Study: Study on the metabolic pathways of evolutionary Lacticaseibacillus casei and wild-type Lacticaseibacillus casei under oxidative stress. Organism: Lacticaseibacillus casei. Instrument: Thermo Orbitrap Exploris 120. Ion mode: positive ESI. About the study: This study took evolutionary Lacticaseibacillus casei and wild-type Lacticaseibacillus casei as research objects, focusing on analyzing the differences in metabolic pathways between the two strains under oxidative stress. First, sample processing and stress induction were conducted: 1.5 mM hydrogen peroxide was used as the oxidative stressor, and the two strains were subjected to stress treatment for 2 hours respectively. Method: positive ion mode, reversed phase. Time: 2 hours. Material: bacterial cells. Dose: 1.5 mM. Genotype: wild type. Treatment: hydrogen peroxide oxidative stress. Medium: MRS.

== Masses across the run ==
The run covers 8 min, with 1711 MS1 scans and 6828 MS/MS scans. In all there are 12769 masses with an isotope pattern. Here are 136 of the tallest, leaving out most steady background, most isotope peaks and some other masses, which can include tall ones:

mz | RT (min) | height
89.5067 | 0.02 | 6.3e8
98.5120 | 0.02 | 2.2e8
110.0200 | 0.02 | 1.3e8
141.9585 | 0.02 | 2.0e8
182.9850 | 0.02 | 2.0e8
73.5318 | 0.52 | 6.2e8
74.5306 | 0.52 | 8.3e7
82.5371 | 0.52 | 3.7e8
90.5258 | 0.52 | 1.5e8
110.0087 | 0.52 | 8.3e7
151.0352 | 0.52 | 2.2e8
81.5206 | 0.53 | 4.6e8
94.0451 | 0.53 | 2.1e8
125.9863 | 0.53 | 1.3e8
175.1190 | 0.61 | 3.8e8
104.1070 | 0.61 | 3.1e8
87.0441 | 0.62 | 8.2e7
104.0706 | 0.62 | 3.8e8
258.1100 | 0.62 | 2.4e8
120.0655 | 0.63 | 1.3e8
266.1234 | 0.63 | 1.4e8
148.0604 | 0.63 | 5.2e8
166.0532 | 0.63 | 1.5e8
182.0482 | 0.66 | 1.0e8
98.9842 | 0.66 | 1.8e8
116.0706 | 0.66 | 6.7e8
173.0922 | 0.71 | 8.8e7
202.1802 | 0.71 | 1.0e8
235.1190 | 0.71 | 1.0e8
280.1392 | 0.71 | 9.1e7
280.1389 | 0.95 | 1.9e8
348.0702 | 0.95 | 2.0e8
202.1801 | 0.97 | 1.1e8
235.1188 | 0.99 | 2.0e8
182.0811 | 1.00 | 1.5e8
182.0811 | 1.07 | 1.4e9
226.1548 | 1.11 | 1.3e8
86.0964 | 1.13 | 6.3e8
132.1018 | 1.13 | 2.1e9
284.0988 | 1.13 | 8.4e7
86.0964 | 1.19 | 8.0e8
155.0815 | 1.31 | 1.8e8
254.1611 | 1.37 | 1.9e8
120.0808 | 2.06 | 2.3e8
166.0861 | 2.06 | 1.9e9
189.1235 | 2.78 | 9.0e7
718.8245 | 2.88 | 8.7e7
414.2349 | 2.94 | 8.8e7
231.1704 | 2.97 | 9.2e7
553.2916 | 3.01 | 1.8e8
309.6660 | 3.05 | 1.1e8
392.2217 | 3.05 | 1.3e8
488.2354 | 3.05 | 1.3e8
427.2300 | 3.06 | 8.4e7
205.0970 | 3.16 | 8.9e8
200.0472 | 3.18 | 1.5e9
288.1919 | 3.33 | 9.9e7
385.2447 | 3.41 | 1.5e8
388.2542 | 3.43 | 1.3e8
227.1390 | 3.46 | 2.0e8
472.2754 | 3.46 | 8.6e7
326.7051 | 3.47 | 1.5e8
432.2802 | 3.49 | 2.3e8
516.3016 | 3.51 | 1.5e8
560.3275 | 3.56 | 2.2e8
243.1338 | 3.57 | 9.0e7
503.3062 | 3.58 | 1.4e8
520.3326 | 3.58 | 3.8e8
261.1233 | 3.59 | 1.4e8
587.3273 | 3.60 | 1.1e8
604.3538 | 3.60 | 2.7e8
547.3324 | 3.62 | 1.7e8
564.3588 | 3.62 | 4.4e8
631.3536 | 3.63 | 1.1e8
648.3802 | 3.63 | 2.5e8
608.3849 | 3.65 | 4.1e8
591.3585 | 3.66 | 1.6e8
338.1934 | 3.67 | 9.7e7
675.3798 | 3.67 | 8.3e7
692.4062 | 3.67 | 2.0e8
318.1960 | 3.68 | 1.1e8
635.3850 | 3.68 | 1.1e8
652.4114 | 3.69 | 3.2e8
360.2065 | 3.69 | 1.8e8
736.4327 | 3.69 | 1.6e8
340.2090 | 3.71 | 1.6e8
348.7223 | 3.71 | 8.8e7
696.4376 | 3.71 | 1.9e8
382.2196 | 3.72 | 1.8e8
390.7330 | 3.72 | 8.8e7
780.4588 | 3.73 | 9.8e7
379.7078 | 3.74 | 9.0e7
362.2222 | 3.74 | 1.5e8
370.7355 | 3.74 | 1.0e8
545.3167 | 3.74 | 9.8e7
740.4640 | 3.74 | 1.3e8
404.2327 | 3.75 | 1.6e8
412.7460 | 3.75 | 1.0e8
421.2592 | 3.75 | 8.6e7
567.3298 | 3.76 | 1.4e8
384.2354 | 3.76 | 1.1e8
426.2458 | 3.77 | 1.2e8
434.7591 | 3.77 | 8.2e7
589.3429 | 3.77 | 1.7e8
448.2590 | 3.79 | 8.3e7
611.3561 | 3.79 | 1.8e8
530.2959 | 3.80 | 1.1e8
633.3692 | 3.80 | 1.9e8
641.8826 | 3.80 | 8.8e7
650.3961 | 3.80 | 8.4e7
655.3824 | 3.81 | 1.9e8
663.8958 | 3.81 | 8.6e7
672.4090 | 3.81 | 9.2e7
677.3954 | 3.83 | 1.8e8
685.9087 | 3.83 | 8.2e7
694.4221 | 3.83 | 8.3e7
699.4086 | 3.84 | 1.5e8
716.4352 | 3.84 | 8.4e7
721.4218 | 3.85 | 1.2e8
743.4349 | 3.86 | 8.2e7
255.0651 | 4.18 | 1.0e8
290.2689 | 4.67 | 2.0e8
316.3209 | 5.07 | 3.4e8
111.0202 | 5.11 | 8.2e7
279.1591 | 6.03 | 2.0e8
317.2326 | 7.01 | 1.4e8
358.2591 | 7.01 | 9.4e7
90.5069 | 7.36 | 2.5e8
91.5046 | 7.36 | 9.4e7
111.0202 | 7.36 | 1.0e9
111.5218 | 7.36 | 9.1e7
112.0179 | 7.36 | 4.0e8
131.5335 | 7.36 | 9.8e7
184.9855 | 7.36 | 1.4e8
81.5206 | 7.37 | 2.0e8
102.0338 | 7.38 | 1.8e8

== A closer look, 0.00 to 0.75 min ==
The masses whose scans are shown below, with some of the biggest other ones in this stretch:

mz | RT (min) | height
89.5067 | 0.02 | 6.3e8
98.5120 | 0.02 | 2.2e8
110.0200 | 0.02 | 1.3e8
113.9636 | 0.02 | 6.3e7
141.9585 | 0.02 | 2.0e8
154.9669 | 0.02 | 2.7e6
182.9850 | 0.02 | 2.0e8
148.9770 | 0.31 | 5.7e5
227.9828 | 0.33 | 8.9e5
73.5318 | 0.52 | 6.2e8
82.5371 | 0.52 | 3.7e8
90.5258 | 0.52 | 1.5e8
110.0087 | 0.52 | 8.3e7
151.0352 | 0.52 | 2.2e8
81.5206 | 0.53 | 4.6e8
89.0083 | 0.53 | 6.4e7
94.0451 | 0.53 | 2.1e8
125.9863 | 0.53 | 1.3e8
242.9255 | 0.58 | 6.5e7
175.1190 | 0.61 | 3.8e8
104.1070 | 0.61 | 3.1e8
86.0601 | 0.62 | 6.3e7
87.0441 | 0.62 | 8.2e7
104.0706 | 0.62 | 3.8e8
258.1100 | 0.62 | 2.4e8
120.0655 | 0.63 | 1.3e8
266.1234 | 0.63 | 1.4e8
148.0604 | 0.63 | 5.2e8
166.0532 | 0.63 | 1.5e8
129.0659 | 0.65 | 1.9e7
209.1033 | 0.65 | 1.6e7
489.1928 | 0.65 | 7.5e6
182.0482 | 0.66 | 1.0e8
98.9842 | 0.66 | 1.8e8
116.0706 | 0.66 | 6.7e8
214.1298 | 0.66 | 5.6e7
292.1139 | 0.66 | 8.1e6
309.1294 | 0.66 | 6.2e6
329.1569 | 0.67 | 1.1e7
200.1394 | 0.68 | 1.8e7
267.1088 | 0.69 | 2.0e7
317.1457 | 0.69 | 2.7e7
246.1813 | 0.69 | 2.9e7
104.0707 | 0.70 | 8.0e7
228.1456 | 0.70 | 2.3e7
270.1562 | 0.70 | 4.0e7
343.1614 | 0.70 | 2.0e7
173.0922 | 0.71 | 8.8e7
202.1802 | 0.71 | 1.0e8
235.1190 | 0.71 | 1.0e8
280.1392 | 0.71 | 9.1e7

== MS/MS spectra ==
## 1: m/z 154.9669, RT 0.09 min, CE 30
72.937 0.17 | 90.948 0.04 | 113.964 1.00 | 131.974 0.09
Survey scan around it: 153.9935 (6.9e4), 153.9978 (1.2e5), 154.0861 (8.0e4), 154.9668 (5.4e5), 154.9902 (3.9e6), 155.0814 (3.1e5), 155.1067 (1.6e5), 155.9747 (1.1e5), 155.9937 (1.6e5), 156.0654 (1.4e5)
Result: Reads as inorganic or metal-containing ion. Estimated probability 0.80. The spectrum may be mixed.

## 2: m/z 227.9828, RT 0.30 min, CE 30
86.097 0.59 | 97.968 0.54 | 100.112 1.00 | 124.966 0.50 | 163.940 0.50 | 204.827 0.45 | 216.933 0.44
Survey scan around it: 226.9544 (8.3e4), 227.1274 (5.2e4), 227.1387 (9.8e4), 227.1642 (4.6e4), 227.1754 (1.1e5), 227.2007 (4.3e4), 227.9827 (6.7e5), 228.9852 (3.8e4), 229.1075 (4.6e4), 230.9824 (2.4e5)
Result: Reads as inorganic or metal-containing ion. Estimated probability 0.65.

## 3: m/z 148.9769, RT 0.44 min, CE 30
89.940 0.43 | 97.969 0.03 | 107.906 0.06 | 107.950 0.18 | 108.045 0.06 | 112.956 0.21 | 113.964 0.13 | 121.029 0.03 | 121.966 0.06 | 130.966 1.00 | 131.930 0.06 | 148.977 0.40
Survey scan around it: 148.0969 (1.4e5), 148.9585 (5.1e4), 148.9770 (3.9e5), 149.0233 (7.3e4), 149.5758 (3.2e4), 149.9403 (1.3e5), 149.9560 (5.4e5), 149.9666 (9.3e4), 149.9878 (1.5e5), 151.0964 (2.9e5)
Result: Reads as inorganic or metal-containing ion. Estimated probability 0.80.

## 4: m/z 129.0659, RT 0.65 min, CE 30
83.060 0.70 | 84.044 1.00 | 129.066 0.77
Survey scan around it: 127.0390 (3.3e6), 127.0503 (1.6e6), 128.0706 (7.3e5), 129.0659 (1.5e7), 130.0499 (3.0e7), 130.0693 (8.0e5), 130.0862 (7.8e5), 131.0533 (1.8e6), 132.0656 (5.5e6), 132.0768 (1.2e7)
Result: Composition C5H9N2O2+; not identified further. Estimated probability 1.00. Likely class: Carboxylic acids and derivatives.
Assigned peaks: m/z 83.060 C4H7N2+ (loss of CH2O2) | m/z 84.044 C4H6NO+ (loss of CH3NO) | m/z 129.066 C5H9N2O2+ precursor

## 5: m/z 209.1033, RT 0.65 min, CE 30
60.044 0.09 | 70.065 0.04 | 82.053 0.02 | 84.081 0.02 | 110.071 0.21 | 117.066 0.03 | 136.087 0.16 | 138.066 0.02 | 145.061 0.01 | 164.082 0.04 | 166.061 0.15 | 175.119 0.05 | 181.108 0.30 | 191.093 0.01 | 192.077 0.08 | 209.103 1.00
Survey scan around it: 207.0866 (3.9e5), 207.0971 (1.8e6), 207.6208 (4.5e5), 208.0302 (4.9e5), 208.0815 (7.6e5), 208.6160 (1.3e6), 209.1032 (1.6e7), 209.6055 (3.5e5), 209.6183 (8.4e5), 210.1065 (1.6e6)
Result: Composition C9H13N4O2+; not identified further. Estimated probability 1.00. Likely class: Carboxylic acids and derivatives.
Assigned peaks: m/z 60.044 C2H6NO+ (loss of C7H7N3O) | m/z 70.065 C4H8N+ (loss of C5H5N3O2) | m/z 84.081 C5H10N+ (loss of C4H3N3O2) | m/z 110.071 C5H8N3+ (loss of C4H5NO2) | m/z 117.066 C4H9N2O2+ (loss of C5H4N2) | m/z 136.087 C7H10N3+ (loss of C2H3NO2) | m/z 138.066 C6H8N3O+ (loss of C3H5NO) | m/z 164.082 C8H10N3O+ (loss of CH3NO) | m/z 166.061 C7H8N3O2+ (loss of C2H5N) | m/z 181.108 C8H13N4O+ (loss of CO) | m/z 192.077 C9H10N3O2+ (loss of NH3) | m/z 209.103 C9H13N4O2+ precursor

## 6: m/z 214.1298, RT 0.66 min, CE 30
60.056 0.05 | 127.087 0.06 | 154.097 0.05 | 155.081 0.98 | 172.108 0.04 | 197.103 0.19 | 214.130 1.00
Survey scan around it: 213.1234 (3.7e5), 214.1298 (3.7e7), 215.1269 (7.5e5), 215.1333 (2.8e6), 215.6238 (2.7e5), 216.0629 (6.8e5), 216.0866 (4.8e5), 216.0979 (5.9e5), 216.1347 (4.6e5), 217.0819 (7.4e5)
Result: C8H16N5O2+; most likely C8H15N5O2 as [M+H]+. No structure assigned. Estimated probability 1.00. Likely class: Carboxylic acids and derivatives.
Chance of each structure for C8H15N5O2 [M+H]+: 2-[3-[(2S)-3,6-dioxopiperazin-2-yl]propyl]guanidine, NC(N)=NCCCC1NC(=O)CNC1=O, p=0.43 | CC1(C)C(=O)NC(=O)N1CCN=C(N)N, p=0.03 | CN1C(=O)CNC(=O)C1CCN=C(N)N (in silico), p=0.03 | something else, p=0.51
Assigned peaks: m/z 127.087 C6H11N2O+ (loss of C2H5N3O) | m/z 154.097 C7H12N3O+ (loss of CH4N2O) | m/z 155.081 C7H11N2O2+ (loss of CH5N3) | m/z 197.103 C8H13N4O2+ (loss of NH3) | m/z 214.130 C8H16N5O2+ precursor

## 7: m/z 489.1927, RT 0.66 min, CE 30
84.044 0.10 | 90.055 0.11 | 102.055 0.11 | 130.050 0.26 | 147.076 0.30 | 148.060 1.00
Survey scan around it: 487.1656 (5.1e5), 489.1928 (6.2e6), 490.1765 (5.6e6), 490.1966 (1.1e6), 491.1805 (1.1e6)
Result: Formula only (level 4): ion C17H33N2O14+; adduct uncertain.
Assigned peaks: m/z 84.044 C4H6NO+ | m/z 90.055 C3H8NO2+ | m/z 102.055 C4H8NO2+ | m/z 130.050 C5H8NO3+ | m/z 147.076 C5H11N2O3+ | m/z 148.060 C5H10NO4+

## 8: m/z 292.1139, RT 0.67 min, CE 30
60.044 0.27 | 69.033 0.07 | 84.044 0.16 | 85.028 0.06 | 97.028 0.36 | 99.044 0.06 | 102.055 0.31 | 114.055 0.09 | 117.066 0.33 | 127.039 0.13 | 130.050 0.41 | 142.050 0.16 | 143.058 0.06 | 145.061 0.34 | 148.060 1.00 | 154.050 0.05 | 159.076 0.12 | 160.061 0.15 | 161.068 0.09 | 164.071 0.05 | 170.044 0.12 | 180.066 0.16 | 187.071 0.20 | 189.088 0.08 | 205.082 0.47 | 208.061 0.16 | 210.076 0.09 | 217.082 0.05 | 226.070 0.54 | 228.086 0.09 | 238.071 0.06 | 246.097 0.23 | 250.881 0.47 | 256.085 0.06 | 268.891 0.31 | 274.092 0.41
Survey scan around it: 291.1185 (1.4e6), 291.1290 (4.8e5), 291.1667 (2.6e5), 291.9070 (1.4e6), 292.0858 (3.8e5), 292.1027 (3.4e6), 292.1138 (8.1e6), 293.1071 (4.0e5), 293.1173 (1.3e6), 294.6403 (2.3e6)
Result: C10H18N3O7+; most likely C10H17N3O7 as [M+H]+. No structure assigned. Estimated probability 1.00.
Chance of each structure for C10H17N3O7 [M+H]+: Ser-Gly-Glu, NC(CO)C(=O)NCC(=O)NC(CCC(=O)O)C(=O)O, p=0.48 | something else, p=0.52
Assigned peaks: m/z 60.044 C2H6NO+ | m/z 69.033 C4H5O+ | m/z 84.044 C4H6NO+ | m/z 85.028 C4H5O2+ | m/z 97.028 C5H5O2+ (loss of C5H13N3O5) | m/z 99.044 C5H7O2+ (loss of C5H11N3O5) | m/z 102.055 C4H8NO2+ (loss of C6H10N2O5) | m/z 114.055 C5H8NO2+ (loss of C5H10N2O5) | m/z 117.066 C4H9N2O2+ (loss of C6H9NO5) | m/z 127.039 C6H7O3+ (loss of C4H11N3O4) | m/z 130.050 C5H8NO3+ (loss of C5H10N2O4) | m/z 142.050 C6H8NO3+ (loss of C4H10N2O4) | m/z 145.061 C5H9N2O3+ (loss of C5H9NO4) | m/z 148.060 C5H10NO4+ (loss of C5H8N2O3) | m/z 154.050 C7H8NO3+ (loss of C3H10N2O4) | m/z 159.076 C6H11N2O3+ (loss of C4H7NO4) | m/z 160.061 C6H10NO4+ (loss of C4H8N2O3) | m/z 164.071 C9H10NO2+ | m/z 170.044 C7H8NO4+ (loss of C3H10N2O3) | m/z 180.066 C9H10NO3+ | m/z 187.071 C7H11N2O4+ (loss of C3H7NO3) | m/z 189.088 C7H13N2O4+ (loss of C3H5NO3) | m/z 205.082 C7H13N2O5+ (loss of C3H5NO2) | m/z 217.082 C8H13N2O5+ (loss of C2H5NO2)

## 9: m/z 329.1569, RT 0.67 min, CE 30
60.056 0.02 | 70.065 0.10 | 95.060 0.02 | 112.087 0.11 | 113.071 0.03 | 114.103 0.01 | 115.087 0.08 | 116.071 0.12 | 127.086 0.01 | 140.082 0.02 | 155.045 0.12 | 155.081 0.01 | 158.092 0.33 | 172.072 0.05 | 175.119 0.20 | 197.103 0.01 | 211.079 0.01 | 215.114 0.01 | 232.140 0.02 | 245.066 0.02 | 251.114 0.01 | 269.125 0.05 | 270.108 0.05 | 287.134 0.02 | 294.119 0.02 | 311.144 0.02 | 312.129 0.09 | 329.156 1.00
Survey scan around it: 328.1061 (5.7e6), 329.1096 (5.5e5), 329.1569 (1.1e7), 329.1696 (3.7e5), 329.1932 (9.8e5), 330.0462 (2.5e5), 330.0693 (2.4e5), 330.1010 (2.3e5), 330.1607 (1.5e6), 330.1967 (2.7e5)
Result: C12H21N6O5+; most likely C12H20N6O5 as [M+H]+. No structure assigned. Estimated probability 0.93.
Assigned peaks: m/z 70.065 C4H8N+ | m/z 95.060 C5H7N2+ | m/z 112.087 C5H10N3+ | m/z 113.071 C5H9N2O+ | m/z 114.103 C5H12N3+ | m/z 115.087 C5H11N2O+ | m/z 116.071 C5H10NO2+ | m/z 140.082 C6H10N3O+ (loss of C6H11N3O4) | m/z 155.045 C6H7N2O3+ (loss of C6H14N4O2) | m/z 158.092 C6H12N3O2+ (loss of C6H9N3O3) | m/z 172.072 C6H10N3O3+ (loss of C6H11N3O2) | m/z 175.119 C6H15N4O2+ (loss of C6H6N2O3) | m/z 232.140 C8H18N5O3+ (loss of C4H3NO2) | m/z 251.114 C11H15N4O3+ (loss of CH6N2O2) | m/z 269.125 C11H17N4O4+ (loss of CH4N2O) | m/z 270.108 C11H16N3O5+ (loss of CH5N3) | m/z 287.134 C11H19N4O5+ (loss of CH2N2) | m/z 294.119 C12H16N5O4+ (loss of H2O + NH3) | m/z 312.129 C12H18N5O5+ (loss of NH3) | m/z 329.156 C12H21N6O5+ precursor

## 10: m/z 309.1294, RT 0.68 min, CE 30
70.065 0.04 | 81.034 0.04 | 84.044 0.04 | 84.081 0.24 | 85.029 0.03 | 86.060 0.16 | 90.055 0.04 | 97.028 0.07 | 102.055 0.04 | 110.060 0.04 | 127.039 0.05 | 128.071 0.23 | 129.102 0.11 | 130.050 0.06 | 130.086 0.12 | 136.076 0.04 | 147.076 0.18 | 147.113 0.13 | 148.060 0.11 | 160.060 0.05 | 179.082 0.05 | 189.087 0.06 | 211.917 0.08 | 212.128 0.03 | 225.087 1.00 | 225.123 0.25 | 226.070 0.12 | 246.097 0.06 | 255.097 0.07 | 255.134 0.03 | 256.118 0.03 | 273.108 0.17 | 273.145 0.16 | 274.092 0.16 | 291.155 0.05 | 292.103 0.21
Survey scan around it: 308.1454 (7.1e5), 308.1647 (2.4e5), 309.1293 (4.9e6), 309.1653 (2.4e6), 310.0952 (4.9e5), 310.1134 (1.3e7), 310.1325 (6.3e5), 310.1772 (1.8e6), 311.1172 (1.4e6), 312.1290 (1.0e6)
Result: C11H21N2O8+; most likely C11H20N2O8 as [M+H]+. No structure assigned. Estimated probability 0.98.
Assigned peaks: m/z 70.065 C4H8N+ | m/z 84.081 C5H10N+ | m/z 86.060 C4H8NO+ | m/z 97.028 C5H5O2+ | m/z 102.055 C4H8NO2+ | m/z 127.039 C6H7O3+ (loss of C5H14N2O5) | m/z 128.071 C6H10NO2+ (loss of C5H11NO6) | m/z 129.102 C6H13N2O+ (loss of C5H8O7) | m/z 130.050 C5H8NO3+ (loss of C6H13NO5) | m/z 130.086 C6H12NO2+ (loss of C5H9NO6) | m/z 136.076 C8H10NO+ | m/z 147.076 C5H11N2O3+ (loss of C6H10O5) | m/z 147.113 C6H15N2O2+ (loss of C5H6O6) | m/z 148.060 C5H10NO4+ (loss of C6H11NO4) | m/z 160.060 C6H10NO4+ (loss of C5H11NO4) | m/z 179.082 C9H11N2O2+ | m/z 189.087 C7H13N2O4+ (loss of C4H8O4) | m/z 225.087 C10H13N2O4+ | m/z 246.097 C10H16NO6+ (loss of CH5NO2) | m/z 255.097 C11H15N2O5+ (loss of 3 H2O) | m/z 273.108 C11H17N2O6+ (loss of 2 H2O) | m/z 274.092 C11H16NO7+ (loss of H2O + NH3) | m/z 292.103 C11H18NO8+ (loss of NH3)

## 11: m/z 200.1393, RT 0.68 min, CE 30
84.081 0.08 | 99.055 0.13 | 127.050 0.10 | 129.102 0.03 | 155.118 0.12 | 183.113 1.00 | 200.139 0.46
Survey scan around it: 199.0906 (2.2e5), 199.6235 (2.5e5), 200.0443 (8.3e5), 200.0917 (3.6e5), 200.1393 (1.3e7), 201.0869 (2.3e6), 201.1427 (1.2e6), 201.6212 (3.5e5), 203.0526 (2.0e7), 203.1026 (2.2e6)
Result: Composition C9H18N3O2+; not identified further. Estimated probability 1.00.
Chance of each structure for C9H17N3O2 [M+H]+: 3-(4-aminobutyl)-6-methylpiperazine-2,5-dione, CC1NC(=O)C(CCCCN)NC1=O, p=0.42 | something else, p=0.58
Assigned peaks: m/z 84.081 C5H10N+ (loss of C4H8N2O2) | m/z 99.055 C4H7N2O+ (loss of C5H11NO) | m/z 127.050 C5H7N2O2+ (loss of C4H11N) | m/z 155.118 C8H15N2O+ (loss of CH3NO) | m/z 183.113 C9H15N2O2+ (loss of NH3) | m/z 200.139 C9H18N3O2+ precursor

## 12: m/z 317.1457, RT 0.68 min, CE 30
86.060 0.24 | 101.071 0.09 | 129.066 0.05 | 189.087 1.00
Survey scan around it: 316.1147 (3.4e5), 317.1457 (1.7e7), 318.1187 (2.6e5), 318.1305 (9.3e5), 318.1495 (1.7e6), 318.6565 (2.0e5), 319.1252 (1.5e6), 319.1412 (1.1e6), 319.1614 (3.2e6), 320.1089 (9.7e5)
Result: C12H21N4O6+; most likely C12H20N4O6 as [M+H]+. No structure assigned. Estimated probability 1.00. Likely class: Carboxylic acids and derivatives.
Chance of each structure for C12H20N4O6 [M+H]+: CC(NC(=O)CN)C(=O)N1CC(O)CC1C(=O)NCC(=O)O (in silico), p=0.16 | something else, p=0.84
Assigned peaks: m/z 86.060 C4H8NO+ | m/z 101.071 C4H9N2O+ | m/z 129.066 C5H9N2O2+ (loss of C7H12N2O4) | m/z 189.087 C7H13N2O4+ (loss of C5H8N2O2)

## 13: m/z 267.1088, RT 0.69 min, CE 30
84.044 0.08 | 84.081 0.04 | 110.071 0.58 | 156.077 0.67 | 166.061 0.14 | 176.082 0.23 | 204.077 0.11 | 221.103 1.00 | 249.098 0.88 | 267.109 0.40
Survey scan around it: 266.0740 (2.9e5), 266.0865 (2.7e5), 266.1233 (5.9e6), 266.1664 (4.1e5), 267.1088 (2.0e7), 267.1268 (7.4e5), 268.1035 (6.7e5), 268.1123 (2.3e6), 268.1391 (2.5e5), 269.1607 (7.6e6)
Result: Composition C11H15N4O4+; not identified further. Estimated probability 1.00. Likely class: Carboxylic acids and derivatives.
Chance of each structure: O=C1CCC(C(=O)NC(Cc2cnc[nH]2)C(=O)O)N1 as [M+H]+, p=0.06 | Glutamylhistidine, NC(CCC(=O)O)C(=O)NC(Cc1c[nH]cn1)C(=O)O as [M+H-H2O]+, p=0.06 | something else, p=0.88
Assigned peaks: m/z 84.044 C4H6NO+ (loss of C7H9N3O3) | m/z 110.071 C5H8N3+ (loss of C6H7NO4) | m/z 156.077 C6H10N3O2+ (loss of C5H5NO2) | m/z 166.061 C7H8N3O2+ (loss of C4H7NO2) | m/z 176.082 C9H10N3O+ (loss of C2H5NO3) | m/z 204.077 C10H10N3O2+ (loss of CH5NO2) | m/z 221.103 C10H13N4O2+ (loss of CH2O2) | m/z 249.098 C11H13N4O3+ (loss of H2O) | m/z 267.109 C11H15N4O4+ precursor

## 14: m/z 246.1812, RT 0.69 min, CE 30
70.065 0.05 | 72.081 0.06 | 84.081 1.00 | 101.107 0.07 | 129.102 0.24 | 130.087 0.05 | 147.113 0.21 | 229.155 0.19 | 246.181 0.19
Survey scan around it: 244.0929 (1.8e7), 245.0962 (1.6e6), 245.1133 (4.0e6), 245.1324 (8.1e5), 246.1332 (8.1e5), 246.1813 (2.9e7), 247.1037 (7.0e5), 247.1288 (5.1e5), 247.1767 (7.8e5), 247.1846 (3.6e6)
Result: C11H24N3O3+; most likely C11H23N3O3 as [M+H]+. No structure assigned. Estimated probability 0.98. Likely class: Carboxylic acids and derivatives.
Assigned peaks: m/z 70.065 C4H8N+ (loss of C7H16N2O3) | m/z 72.081 C4H10N+ (loss of C7H14N2O3) | m/z 84.081 C5H10N+ (loss of C6H14N2O3) | m/z 101.107 C5H13N2+ (loss of C6H11NO3) | m/z 129.102 C6H13N2O+ (loss of C5H11NO2) | m/z 130.087 C6H12NO2+ (loss of C5H12N2O) | m/z 147.113 C6H15N2O2+ (loss of C5H9NO) | m/z 229.155 C11H21N2O3+ (loss of NH3) | m/z 246.181 C11H24N3O3+ precursor

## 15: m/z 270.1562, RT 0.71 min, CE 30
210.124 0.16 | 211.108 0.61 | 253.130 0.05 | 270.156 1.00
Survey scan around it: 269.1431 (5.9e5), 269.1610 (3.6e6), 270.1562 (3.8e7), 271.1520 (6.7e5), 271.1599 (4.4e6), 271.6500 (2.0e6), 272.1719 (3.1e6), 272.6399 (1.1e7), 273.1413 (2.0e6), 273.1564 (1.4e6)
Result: C11H20N5O3+; most likely C11H19N5O3 as [M+H]+. No structure assigned. Estimated probability 0.99. Likely class: Carboxylic acids and derivatives.
Assigned peaks: m/z 210.124 C10H16N3O2+ (loss of CH4N2O) | m/z 211.108 C10H15N2O3+ (loss of CH5N3) | m/z 253.130 C11H17N4O3+ (loss of NH3) | m/z 270.156 C11H20N5O3+ precursor

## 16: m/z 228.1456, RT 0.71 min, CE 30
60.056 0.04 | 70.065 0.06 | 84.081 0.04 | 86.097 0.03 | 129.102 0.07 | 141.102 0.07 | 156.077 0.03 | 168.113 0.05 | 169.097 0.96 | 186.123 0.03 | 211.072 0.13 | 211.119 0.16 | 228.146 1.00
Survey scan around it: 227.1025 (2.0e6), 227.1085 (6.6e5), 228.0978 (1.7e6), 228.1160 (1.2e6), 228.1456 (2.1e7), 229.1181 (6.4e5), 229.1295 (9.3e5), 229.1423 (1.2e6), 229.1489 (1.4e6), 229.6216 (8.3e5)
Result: C9H18N5O2+; most likely C9H17N5O2 as [M+H]+. No structure assigned. Estimated probability 0.92. Likely class: Carboxylic acids and derivatives.
Chance of each structure for C9H17N5O2 [M+H]+: CC1NC(=O)C(CCCNC(=N)N)NC1=O (in silico), p=0.13 | something else, p=0.87
Assigned peaks: m/z 70.065 C4H8N+ (loss of C5H10N4O2) | m/z 129.102 C6H13N2O+ (loss of C3H5N3O) | m/z 141.102 C7H13N2O+ (loss of C2H5N3O) | m/z 168.113 C8H14N3O+ (loss of CH4N2O) | m/z 169.097 C8H13N2O2+ (loss of CH5N3) | m/z 211.119 C9H15N4O2+ (loss of NH3) | m/z 228.146 C9H18N5O2+ precursor

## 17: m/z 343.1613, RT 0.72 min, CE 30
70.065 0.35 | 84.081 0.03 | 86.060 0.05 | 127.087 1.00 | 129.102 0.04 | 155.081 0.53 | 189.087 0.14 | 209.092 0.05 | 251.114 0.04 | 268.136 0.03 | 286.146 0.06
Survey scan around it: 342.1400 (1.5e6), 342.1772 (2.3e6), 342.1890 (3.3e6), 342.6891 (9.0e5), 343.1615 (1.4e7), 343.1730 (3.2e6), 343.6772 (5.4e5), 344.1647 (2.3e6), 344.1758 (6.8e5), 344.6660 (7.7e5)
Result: C14H23N4O6+; most likely C14H22N4O6 as [M+H]+. No structure assigned. Estimated probability 0.99. Likely class: Carboxylic acids and derivatives.
Chance of each structure for C14H22N4O6 [M+H]+: NCC(=O)N1CCCC1C(=O)N1CC(O)CC1C(=O)NCC(=O)O (in silico), p=0.20 | something else, p=0.80
Assigned peaks: m/z 70.065 C4H8N+ | m/z 86.060 C4H8NO+ | m/z 127.087 C6H11N2O+ | m/z 155.081 C7H11N2O2+ (loss of C7H12N2O4) | m/z 189.087 C7H13N2O4+ (loss of C7H10N2O2) | m/z 209.092 C10H13N2O3+ (loss of C4H10N2O3)

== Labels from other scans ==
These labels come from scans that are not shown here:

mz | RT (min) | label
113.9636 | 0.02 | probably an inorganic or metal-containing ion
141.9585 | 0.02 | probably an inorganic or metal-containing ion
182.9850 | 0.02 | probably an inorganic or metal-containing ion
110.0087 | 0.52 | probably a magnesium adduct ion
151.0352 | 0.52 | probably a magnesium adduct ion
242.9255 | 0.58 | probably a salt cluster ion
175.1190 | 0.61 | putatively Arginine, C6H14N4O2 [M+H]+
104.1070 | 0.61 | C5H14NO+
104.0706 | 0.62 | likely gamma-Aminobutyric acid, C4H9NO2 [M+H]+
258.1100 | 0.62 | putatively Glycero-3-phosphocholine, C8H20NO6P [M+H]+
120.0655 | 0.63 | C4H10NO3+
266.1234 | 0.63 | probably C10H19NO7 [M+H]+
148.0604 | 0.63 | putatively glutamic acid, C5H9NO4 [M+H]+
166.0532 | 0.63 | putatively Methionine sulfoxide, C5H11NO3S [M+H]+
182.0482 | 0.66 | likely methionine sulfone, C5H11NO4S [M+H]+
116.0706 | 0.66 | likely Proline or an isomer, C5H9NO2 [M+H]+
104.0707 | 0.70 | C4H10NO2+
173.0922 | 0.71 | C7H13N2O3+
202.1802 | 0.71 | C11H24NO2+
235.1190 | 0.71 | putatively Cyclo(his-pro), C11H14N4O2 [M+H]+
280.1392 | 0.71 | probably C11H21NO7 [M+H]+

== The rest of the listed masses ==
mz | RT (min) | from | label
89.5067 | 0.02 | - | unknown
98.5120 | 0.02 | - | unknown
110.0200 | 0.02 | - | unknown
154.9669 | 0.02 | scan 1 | probably an inorganic or metal-containing ion
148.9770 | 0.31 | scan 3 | probably an inorganic or metal-containing ion
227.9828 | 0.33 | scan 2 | probably an inorganic or metal-containing ion
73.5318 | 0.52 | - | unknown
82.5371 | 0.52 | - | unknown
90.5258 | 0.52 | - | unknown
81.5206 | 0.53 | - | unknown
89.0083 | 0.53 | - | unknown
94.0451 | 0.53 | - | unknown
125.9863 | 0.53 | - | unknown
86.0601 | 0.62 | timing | probably [M+H-H2O]+ of the molecule that gives 104.0706 (likely gamma-Aminobutyric acid)
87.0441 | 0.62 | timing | probably [M+H-NH3]+ of the molecule that gives 104.0706 (likely gamma-Aminobutyric acid)
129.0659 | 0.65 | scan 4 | C5H9N2O2+
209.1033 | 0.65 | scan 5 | C9H13N4O2+
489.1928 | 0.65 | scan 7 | C17H33N2O14+
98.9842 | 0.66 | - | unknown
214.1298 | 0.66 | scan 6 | probably C8H15N5O2 [M+H]+
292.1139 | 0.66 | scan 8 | probably C10H17N3O7 [M+H]+
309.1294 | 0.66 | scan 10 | probably C11H20N2O8 [M+H]+
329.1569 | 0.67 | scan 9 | probably C12H20N6O5 [M+H]+
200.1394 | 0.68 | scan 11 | C9H18N3O2+
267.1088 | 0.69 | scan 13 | C11H15N4O4+
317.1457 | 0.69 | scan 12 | probably C12H20N4O6 [M+H]+
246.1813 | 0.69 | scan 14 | probably C11H23N3O3 [M+H]+
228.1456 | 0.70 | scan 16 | probably C9H17N5O2 [M+H]+
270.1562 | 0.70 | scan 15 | probably C11H19N5O3 [M+H]+
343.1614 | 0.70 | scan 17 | probably C14H22N4O6 [M+H]+

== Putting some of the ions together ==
- At 0.62 min, 3 masses probably come from one molecule, likely gamma-Aminobutyric acid (C4H9NO2): 104.0706 [M+H]+, 86.0601 [M+H-H2O]+ and 87.0441 [M+H-NH3]+.